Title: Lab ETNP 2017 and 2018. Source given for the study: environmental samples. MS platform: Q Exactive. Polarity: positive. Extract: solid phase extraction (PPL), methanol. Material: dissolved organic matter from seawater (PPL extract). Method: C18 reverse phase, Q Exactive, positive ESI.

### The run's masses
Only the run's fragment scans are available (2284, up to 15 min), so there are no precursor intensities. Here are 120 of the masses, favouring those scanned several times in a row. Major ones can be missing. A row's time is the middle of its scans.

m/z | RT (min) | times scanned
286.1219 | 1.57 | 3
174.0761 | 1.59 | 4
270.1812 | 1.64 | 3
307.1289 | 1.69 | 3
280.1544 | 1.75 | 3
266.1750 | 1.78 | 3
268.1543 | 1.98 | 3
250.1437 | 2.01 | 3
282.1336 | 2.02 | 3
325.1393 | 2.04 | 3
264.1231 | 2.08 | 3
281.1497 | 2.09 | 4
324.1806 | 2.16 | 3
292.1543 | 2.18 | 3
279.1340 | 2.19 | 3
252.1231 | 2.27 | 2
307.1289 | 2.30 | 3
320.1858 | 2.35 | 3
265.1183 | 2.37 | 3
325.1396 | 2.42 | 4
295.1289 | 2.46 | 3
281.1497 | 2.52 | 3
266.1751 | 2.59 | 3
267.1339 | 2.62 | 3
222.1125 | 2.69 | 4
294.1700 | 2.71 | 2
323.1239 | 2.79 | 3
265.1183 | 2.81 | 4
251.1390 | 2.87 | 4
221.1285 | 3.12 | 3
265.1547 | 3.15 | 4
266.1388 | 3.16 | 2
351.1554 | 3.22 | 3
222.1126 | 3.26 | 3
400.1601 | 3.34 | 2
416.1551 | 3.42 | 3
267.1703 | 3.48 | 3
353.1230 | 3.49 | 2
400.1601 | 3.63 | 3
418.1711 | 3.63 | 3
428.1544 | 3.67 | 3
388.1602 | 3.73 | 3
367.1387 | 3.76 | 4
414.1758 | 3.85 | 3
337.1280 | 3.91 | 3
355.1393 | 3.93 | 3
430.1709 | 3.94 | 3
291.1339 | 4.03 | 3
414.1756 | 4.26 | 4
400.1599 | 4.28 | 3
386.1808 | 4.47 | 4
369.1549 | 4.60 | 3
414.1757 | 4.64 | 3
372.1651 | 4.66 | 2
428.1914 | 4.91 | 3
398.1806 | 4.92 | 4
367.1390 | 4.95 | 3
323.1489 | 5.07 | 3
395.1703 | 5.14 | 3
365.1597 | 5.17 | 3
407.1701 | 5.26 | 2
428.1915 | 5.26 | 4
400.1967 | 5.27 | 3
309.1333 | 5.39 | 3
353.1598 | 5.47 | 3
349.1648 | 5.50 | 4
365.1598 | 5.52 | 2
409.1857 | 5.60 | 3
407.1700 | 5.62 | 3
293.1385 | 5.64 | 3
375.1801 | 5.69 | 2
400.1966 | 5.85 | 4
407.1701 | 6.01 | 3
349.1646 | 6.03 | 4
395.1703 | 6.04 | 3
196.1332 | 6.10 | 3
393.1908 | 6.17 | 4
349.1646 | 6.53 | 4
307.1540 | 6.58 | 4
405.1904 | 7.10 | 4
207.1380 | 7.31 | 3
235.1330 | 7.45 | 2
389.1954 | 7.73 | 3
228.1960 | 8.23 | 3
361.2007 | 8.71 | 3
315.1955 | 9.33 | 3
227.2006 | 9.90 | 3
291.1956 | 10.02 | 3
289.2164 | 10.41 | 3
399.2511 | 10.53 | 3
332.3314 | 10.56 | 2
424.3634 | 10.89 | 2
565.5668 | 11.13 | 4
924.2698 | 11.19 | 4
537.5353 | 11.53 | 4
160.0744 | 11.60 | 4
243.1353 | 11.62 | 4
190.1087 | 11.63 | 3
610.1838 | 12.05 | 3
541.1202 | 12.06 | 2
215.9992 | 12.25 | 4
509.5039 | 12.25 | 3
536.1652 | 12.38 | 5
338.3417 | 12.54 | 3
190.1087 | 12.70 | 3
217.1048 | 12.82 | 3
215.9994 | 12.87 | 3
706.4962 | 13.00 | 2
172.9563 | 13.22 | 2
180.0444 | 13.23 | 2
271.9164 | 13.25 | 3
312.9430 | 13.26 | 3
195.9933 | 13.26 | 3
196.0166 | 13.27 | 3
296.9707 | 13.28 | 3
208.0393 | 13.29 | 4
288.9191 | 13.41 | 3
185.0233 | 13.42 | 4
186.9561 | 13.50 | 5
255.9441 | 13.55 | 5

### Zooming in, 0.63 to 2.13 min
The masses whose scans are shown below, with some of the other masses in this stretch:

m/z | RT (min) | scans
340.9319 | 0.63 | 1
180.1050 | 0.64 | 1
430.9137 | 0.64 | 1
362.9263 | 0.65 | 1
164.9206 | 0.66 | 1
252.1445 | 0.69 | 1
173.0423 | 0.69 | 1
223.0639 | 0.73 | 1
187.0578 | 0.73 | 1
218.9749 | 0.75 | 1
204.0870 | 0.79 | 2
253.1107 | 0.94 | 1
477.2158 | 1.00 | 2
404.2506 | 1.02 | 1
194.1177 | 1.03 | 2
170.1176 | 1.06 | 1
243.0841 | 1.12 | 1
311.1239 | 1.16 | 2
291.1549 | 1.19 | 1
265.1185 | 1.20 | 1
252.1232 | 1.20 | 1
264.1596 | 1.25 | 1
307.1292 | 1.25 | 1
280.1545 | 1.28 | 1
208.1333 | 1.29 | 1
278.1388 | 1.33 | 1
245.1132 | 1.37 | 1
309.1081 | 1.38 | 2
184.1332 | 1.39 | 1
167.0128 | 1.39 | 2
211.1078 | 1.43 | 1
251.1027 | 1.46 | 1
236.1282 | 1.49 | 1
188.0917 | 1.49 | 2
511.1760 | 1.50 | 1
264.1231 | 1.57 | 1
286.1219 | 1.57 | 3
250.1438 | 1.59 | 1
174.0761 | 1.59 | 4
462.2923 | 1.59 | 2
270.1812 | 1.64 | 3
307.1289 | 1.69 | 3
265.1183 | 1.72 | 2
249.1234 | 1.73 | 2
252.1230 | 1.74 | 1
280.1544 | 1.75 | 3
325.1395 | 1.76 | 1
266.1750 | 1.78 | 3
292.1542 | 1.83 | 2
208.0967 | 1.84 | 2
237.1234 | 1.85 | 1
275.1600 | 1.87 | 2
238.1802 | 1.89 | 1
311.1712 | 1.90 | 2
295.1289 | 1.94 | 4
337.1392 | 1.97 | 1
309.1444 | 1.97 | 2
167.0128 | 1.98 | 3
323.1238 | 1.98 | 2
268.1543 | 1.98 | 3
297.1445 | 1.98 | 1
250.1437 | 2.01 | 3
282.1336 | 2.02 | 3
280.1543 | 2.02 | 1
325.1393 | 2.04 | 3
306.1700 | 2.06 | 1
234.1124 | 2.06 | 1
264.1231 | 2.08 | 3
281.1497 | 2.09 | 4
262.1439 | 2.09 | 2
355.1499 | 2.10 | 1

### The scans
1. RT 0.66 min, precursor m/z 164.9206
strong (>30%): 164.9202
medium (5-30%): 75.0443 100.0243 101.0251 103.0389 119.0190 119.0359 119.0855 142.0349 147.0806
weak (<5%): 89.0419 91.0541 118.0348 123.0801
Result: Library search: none. Formula: undetermined.

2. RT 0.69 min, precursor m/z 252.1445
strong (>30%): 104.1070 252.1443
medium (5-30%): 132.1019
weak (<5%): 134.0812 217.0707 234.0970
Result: C10H22NO6+; most likely C10H22NO6 as [M]+. No structure assigned.
Structure candidates for C10H22NO6 [M]+, most likely first:
0.20 C[N+](C)(C)CCOC(=O)C(O)C(O)C(O)CO (in silico)
0.80 not listed
Peak formulas, by exact mass:
252.1443 precursor
132.1019 C6H14NO2+ (C4H8O4 lost)
104.1070 C5H14NO+ (C5H8O5 lost)

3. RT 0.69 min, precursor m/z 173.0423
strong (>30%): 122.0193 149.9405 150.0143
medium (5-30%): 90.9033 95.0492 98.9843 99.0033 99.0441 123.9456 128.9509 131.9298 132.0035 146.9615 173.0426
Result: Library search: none. Formula: undetermined.

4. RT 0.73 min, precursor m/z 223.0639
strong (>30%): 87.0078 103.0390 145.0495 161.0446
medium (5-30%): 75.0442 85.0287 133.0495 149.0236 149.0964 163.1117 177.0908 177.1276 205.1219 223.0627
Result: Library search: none. Formula: undetermined. Small ions: 161.0446 C6H9O5+, 145.0495 C6H9O4+, 133.0495 C5H9O4+, 103.0390 C4H7O3+, 87.0078 C3H3O3+, 85.0287 C4H5O2+, 75.0442 C3H7O2+.

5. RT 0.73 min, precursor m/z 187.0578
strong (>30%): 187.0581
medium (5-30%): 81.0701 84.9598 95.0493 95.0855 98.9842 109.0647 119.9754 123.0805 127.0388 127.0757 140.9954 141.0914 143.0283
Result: Tentative composition C6H12NaO5+. A better scan would help confirm this.

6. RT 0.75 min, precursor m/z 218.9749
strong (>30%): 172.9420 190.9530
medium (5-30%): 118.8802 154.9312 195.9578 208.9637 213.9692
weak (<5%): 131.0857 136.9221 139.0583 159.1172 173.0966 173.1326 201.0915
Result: Likely inorganic or metal-containing ion.

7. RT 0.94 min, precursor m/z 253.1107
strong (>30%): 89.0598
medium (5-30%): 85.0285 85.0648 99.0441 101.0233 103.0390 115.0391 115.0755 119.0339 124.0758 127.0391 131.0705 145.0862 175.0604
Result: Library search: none. Candidate ion formulas, none certain: C10H21O5S+, score 0.36. Small ions: 131.0705 C6H11O3+, 124.0758 C7H10NO+, 119.0339 C4H7O4+, 115.0755 C6H11O2+, 103.0390 C4H7O3+, 89.0598 C4H9O2+, 85.0648 C5H9O+.

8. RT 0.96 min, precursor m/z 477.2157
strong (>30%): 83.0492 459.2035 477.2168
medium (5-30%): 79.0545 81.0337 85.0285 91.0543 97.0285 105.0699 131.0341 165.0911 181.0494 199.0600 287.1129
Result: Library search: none. Candidate ion formulas, none certain: C22H37O9S+, score 0.33. Small ions: 131.0341 C5H7O4+, 105.0699 C8H9+, 97.0285 C5H5O2+, 91.0543 C7H7+, 85.0285 C4H5O2+, 83.0492 C5H7O+, 81.0337 C5H5O+, 79.0545 C6H7+.

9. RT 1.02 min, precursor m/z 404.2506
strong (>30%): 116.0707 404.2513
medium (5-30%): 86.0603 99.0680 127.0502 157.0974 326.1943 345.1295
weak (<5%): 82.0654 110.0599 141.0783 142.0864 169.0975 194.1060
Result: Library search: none. Candidate ion formulas, none certain: C17H34N5O6+, score 0.23. Small ions: 157.0974 C7H13N2O2+, 127.0502 C5H7N2O2+, 116.0707 C5H10NO2+, 86.0603 C4H8NO+.

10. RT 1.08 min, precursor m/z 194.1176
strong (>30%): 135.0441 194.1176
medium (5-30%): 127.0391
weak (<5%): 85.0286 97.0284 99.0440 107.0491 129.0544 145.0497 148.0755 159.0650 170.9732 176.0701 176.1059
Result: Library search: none. Formula: undetermined. Losses from the precursor: C3H9N to 135.0441. Small ions: 107.0491 C7H7O+, 99.0440 C5H7O2+, 85.0286 C4H5O2+.

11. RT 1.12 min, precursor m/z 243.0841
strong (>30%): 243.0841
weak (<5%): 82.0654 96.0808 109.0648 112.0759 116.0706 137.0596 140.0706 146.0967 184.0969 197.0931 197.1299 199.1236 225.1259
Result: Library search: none. Formula: undetermined. Small ions: 140.0706 C7H10NO2+, 112.0759 C6H10NO+, 96.0808 C6H10N+, 82.0654 C5H8N+.

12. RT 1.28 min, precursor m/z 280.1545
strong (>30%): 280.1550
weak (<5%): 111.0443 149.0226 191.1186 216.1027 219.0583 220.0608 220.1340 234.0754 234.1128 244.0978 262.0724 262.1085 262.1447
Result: Tentative composition C15H22NO4+.

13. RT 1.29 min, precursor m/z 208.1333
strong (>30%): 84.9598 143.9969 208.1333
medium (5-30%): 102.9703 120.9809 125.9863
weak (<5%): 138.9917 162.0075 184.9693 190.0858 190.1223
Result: Tentative composition C12H18NO2+. Some main peaks are unassigned, so the spectrum may be mixed.

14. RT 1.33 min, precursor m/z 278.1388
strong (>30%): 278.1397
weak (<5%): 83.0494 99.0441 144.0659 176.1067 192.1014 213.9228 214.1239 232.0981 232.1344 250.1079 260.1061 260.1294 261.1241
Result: Ion formula C15H20NO4+; adduct and structure open.
Peak formulas, by exact mass:
278.1397 precursor
250.1079 C13H16NO4+ (C2H4 lost)
192.1014 C11H14NO2+ (C4H6O2 lost)
176.1067 C11H14NO+ (C4H6O3 lost)
144.0659 C6H10NO3+ (C9H10O lost)
99.0441 C5H7O2+ (C10H13NO2 lost)
83.0494 C5H7O+ (C10H13NO3 lost)

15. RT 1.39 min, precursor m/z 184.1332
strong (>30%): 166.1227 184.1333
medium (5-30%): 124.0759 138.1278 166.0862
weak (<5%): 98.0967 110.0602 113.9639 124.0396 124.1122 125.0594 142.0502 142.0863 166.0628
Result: C10H18NO2+; most likely C10H17NO2 as [M+H]+. No structure assigned.
Peak formulas, by exact mass:
184.1333 precursor
166.1227 C10H16NO+ (H2O lost)
138.1278 C9H16N+ (CH2O2 lost)
125.0594 C7H9O2+ (C3H9N lost)
124.1122 C8H14N+ (C2H4O2 lost)
124.0759 C7H10NO+ (C3H8O lost)
110.0602 C6H8NO+ (C4H10O lost)
98.0967 C6H12N+ (C4H6O2 lost)

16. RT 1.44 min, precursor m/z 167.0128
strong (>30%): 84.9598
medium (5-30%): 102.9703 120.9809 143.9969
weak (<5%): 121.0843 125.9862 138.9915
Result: Likely inorganic or metal-containing ion.

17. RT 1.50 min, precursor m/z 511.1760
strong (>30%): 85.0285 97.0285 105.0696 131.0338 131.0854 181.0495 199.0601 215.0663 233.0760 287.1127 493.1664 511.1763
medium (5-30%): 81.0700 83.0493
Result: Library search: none. Formula: undetermined. Losses from the precursor: H2O to 493.1664. Small ions: 131.0854 C10H11+, 105.0696 C8H9+, 97.0285 C5H5O2+, 85.0285 C4H5O2+, 83.0493 C5H7O+, 81.0700 C6H9+.

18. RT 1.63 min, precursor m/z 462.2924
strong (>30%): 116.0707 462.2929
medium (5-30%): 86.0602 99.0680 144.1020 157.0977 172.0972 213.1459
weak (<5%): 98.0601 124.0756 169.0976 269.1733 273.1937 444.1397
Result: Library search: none. Formula: undetermined. Small ions: 172.0972 C8H14NO3+, 169.0976 C8H13N2O2+, 157.0977 C7H13N2O2+, 144.1020 C7H14NO2+, 124.0756 C7H10NO+, 116.0707 C5H10NO2+, 86.0602 C4H8NO+.

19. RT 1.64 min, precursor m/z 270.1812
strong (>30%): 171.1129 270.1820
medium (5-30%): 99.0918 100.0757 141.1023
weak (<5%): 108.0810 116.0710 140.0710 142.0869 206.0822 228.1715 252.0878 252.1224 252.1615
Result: Tentative composition C13H24N3O3+.
Peak formulas, by exact mass:
270.1820 precursor
171.1129 C8H15N2O2+ (C5H9NO lost)
142.0869 C7H12NO2+ (C6H12N2O lost)
141.1023 C7H13N2O+ (C6H11NO2 lost)
140.0710 C7H10NO2+ (C6H14N2O lost)
100.0757 C5H10NO+ (C8H14N2O2 lost)
99.0918 C5H11N2+ (C8H13NO3 lost)

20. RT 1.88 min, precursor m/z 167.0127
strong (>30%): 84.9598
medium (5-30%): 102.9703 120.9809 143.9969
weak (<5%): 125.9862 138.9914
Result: Likely inorganic or metal-containing ion.

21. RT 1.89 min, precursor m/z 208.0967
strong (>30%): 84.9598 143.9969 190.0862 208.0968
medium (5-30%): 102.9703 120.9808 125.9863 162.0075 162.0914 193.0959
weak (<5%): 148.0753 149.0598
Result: Ion formula C11H14NO3+; adduct and structure open. A better scan would help confirm this.

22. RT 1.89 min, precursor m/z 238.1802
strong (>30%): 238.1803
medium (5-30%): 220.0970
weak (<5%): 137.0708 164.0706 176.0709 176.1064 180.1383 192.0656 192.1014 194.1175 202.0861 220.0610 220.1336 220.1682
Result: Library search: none. Formula: undetermined.

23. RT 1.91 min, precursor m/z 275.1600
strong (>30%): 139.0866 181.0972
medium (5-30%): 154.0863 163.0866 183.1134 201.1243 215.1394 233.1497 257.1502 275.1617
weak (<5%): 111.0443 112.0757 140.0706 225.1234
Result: Ion formula C12H23N2O5+; adduct and structure open.
Peak formulas, by exact mass:
275.1617 precursor
257.1502 C12H21N2O4+ (H2O lost)
233.1497 C10H21N2O4+ (C2H2O lost)
215.1394 C10H19N2O3+ (C2H4O2 lost)
201.1243 C9H17N2O3+ (C3H6O2 lost)
183.1134 C9H15N2O2+ (C3H8O3 lost)
181.0972 C9H13N2O2+
163.0866 C9H11N2O+
154.0863 C8H12NO2+ (C4H11NO3 lost)
140.0706 C7H10NO2+ (C5H13NO3 lost)
139.0866 C7H11N2O+ (C5H12O4 lost)
112.0757 C6H10NO+ (C6H13NO4 lost)

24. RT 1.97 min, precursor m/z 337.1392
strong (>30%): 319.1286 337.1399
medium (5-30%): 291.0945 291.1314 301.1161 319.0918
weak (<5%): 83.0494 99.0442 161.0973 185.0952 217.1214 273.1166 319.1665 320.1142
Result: Ion formula C16H21N2O6+; adduct and structure open.
Peak formulas, by exact mass:
337.1399 precursor
320.1142 C16H18NO6+ (NH3 lost)
319.1286 C16H19N2O5+ (H2O lost)
99.0442 C5H7O2+
83.0494 C5H7O+

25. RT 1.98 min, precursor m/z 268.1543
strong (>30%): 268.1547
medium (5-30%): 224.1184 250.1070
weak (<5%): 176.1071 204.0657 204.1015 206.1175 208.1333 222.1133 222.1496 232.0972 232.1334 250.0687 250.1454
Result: Ion formula C14H22NO4+; adduct and structure open.

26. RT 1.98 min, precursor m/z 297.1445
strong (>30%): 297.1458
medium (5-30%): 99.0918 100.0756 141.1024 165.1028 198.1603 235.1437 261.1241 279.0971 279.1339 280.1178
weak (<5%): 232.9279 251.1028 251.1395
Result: Tentative composition C14H21N2O5+.
Peak formulas, by exact mass:
297.1458 precursor
280.1178 C14H18NO5+ (NH3 lost)
279.1339 C14H19N2O4+ (H2O lost)
261.1241 C14H17N2O3+ (2 H2O lost)
251.1395 C13H19N2O3+ (CH2O2 lost)
251.1028 C12H15N2O4+ (C2H6O lost)
235.1437 C13H19N2O2+ (CH2O3 lost)
165.1028 C9H13N2O+ (C5H8O4 lost)
141.1024 C7H13N2O+ (C7H8O4 lost)
100.0756 C5H10NO+ (C9H11NO4 lost)
99.0918 C5H11N2+ (C9H10O5 lost)

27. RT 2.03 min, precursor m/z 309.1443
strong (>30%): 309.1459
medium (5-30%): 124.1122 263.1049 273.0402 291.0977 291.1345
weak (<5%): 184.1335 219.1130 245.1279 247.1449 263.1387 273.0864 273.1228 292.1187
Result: Ion formula C15H21N2O5+; adduct and structure open. A better scan would help confirm this.
Peak formulas, by exact mass:
309.1459 precursor
292.1187 C15H18NO5+ (NH3 lost)
291.1345 C15H19N2O4+ (H2O lost)
273.1228 C15H17N2O3+ (2 H2O lost)
263.1387 C14H19N2O3+ (CH2O2 lost)
247.1449 C14H19N2O2+ (CH2O3 lost)
245.1279 C14H17N2O2+ (CH2O2 + H2O lost)
219.1130 C12H15N2O2+ (C3H6O3 lost)
184.1335 C10H18NO2+ (C5H3NO3 lost)
124.1122 C8H14N+ (C7H7NO5 lost)

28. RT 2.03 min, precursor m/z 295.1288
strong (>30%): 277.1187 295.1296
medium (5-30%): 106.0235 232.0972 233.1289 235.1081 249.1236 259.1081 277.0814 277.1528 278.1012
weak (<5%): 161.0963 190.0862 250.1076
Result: Ion formula C14H19N2O5+; adduct and structure open.
Peak formulas, by exact mass:
295.1296 precursor
277.1187 C14H17N2O4+ (H2O lost)
259.1081 C14H15N2O3+ (2 H2O lost)
250.1076 C13H16NO4+ (CH3NO lost)
249.1236 C13H17N2O3+ (CH2O2 lost)
235.1081 C12H15N2O3+ (C2H4O2 lost)
233.1289 C13H17N2O2+ (CH2O3 lost)
232.0972 C13H14NO3+ (CH5NO2 lost)
190.0862 C11H12NO2+ (C3H7NO3 lost)
161.0963 C11H13O+ (C3H6N2O4 lost)

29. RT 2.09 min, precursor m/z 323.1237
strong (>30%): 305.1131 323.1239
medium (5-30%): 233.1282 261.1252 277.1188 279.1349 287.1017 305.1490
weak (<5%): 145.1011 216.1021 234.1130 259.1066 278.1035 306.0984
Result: Ion formula C15H19N2O6+; adduct and structure open.
Peak formulas, by exact mass:
323.1239 precursor
306.0984 C15H16NO6+ (NH3 lost)
305.1131 C15H17N2O5+ (H2O lost)
279.1349 C14H19N2O4+ (CO2 lost)
278.1035 C14H16NO5+ (CH3NO lost)
277.1188 C14H17N2O4+ (CH2O2 lost)
234.1130 C13H16NO3+ (C2H3NO3 lost)
233.1282 C13H17N2O2+ (C2H2O4 lost)
216.1021 C13H14NO2+ (C2H5NO4 lost)

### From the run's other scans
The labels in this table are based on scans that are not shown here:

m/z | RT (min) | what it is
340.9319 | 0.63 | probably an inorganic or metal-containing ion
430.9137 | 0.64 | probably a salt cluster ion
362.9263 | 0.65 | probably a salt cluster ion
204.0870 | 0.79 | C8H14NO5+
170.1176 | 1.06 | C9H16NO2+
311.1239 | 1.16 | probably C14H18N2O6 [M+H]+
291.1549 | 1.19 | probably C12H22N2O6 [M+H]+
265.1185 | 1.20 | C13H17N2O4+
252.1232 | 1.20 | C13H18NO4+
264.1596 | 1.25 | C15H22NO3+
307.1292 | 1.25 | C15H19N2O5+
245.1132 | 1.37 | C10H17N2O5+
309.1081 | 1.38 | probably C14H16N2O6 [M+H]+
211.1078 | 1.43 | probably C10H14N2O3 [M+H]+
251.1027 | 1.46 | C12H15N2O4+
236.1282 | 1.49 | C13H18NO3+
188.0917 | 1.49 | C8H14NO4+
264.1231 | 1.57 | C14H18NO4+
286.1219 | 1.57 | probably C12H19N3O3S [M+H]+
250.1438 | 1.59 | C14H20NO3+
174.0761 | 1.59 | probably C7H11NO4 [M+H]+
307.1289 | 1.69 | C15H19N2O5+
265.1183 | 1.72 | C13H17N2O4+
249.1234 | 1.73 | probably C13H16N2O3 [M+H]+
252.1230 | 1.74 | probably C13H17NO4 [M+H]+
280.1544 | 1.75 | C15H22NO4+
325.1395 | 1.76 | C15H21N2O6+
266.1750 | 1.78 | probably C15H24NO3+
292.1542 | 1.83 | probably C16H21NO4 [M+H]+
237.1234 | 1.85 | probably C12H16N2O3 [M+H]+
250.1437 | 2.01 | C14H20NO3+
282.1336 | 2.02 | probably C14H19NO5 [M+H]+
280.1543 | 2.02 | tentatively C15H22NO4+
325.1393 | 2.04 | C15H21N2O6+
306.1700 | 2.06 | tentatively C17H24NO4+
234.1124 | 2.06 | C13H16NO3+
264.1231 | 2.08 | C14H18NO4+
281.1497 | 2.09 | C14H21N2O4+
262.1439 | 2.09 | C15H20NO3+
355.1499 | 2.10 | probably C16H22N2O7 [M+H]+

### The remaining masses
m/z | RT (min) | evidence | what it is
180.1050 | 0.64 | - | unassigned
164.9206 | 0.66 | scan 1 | unassigned
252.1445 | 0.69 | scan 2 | probably C10H22NO6 [M]+
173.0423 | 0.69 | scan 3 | unassigned
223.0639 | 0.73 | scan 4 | unassigned
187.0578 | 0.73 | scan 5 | tentatively C6H12NaO5+
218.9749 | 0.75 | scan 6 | probably an inorganic or metal-containing ion
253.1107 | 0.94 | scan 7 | unassigned
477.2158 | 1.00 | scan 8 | unassigned
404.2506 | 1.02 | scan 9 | unassigned
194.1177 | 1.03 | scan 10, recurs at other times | unassigned (perhaps background, or a peak's tail)
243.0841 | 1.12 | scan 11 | unassigned
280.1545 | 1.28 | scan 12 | tentatively C15H22NO4+
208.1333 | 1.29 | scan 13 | tentatively C12H18NO2+ (the spectrum may be mixed)
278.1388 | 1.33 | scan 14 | C15H20NO4+
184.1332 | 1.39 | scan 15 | probably C10H17NO2 [M+H]+
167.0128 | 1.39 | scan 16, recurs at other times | probably an inorganic or metal-containing ion (perhaps background, or a peak's tail)
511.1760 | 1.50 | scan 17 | unassigned
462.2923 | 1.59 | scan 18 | unassigned
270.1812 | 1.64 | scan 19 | tentatively C13H24N3O3+
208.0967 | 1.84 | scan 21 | probably C11H14NO3+
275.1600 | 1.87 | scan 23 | C12H23N2O5+
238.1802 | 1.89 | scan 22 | unassigned
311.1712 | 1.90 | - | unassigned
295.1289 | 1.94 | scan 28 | C14H19N2O5+
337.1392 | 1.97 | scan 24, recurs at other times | C16H21N2O6+ (perhaps background, or a peak's tail)
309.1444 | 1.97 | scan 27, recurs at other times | probably C15H21N2O5+ (perhaps background, or a peak's tail)
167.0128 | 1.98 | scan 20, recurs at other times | probably an inorganic or metal-containing ion (perhaps background, or a peak's tail)
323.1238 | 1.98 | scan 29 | C15H19N2O6+
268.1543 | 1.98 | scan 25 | probably C14H22NO4+
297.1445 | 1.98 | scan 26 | tentatively C14H21N2O5+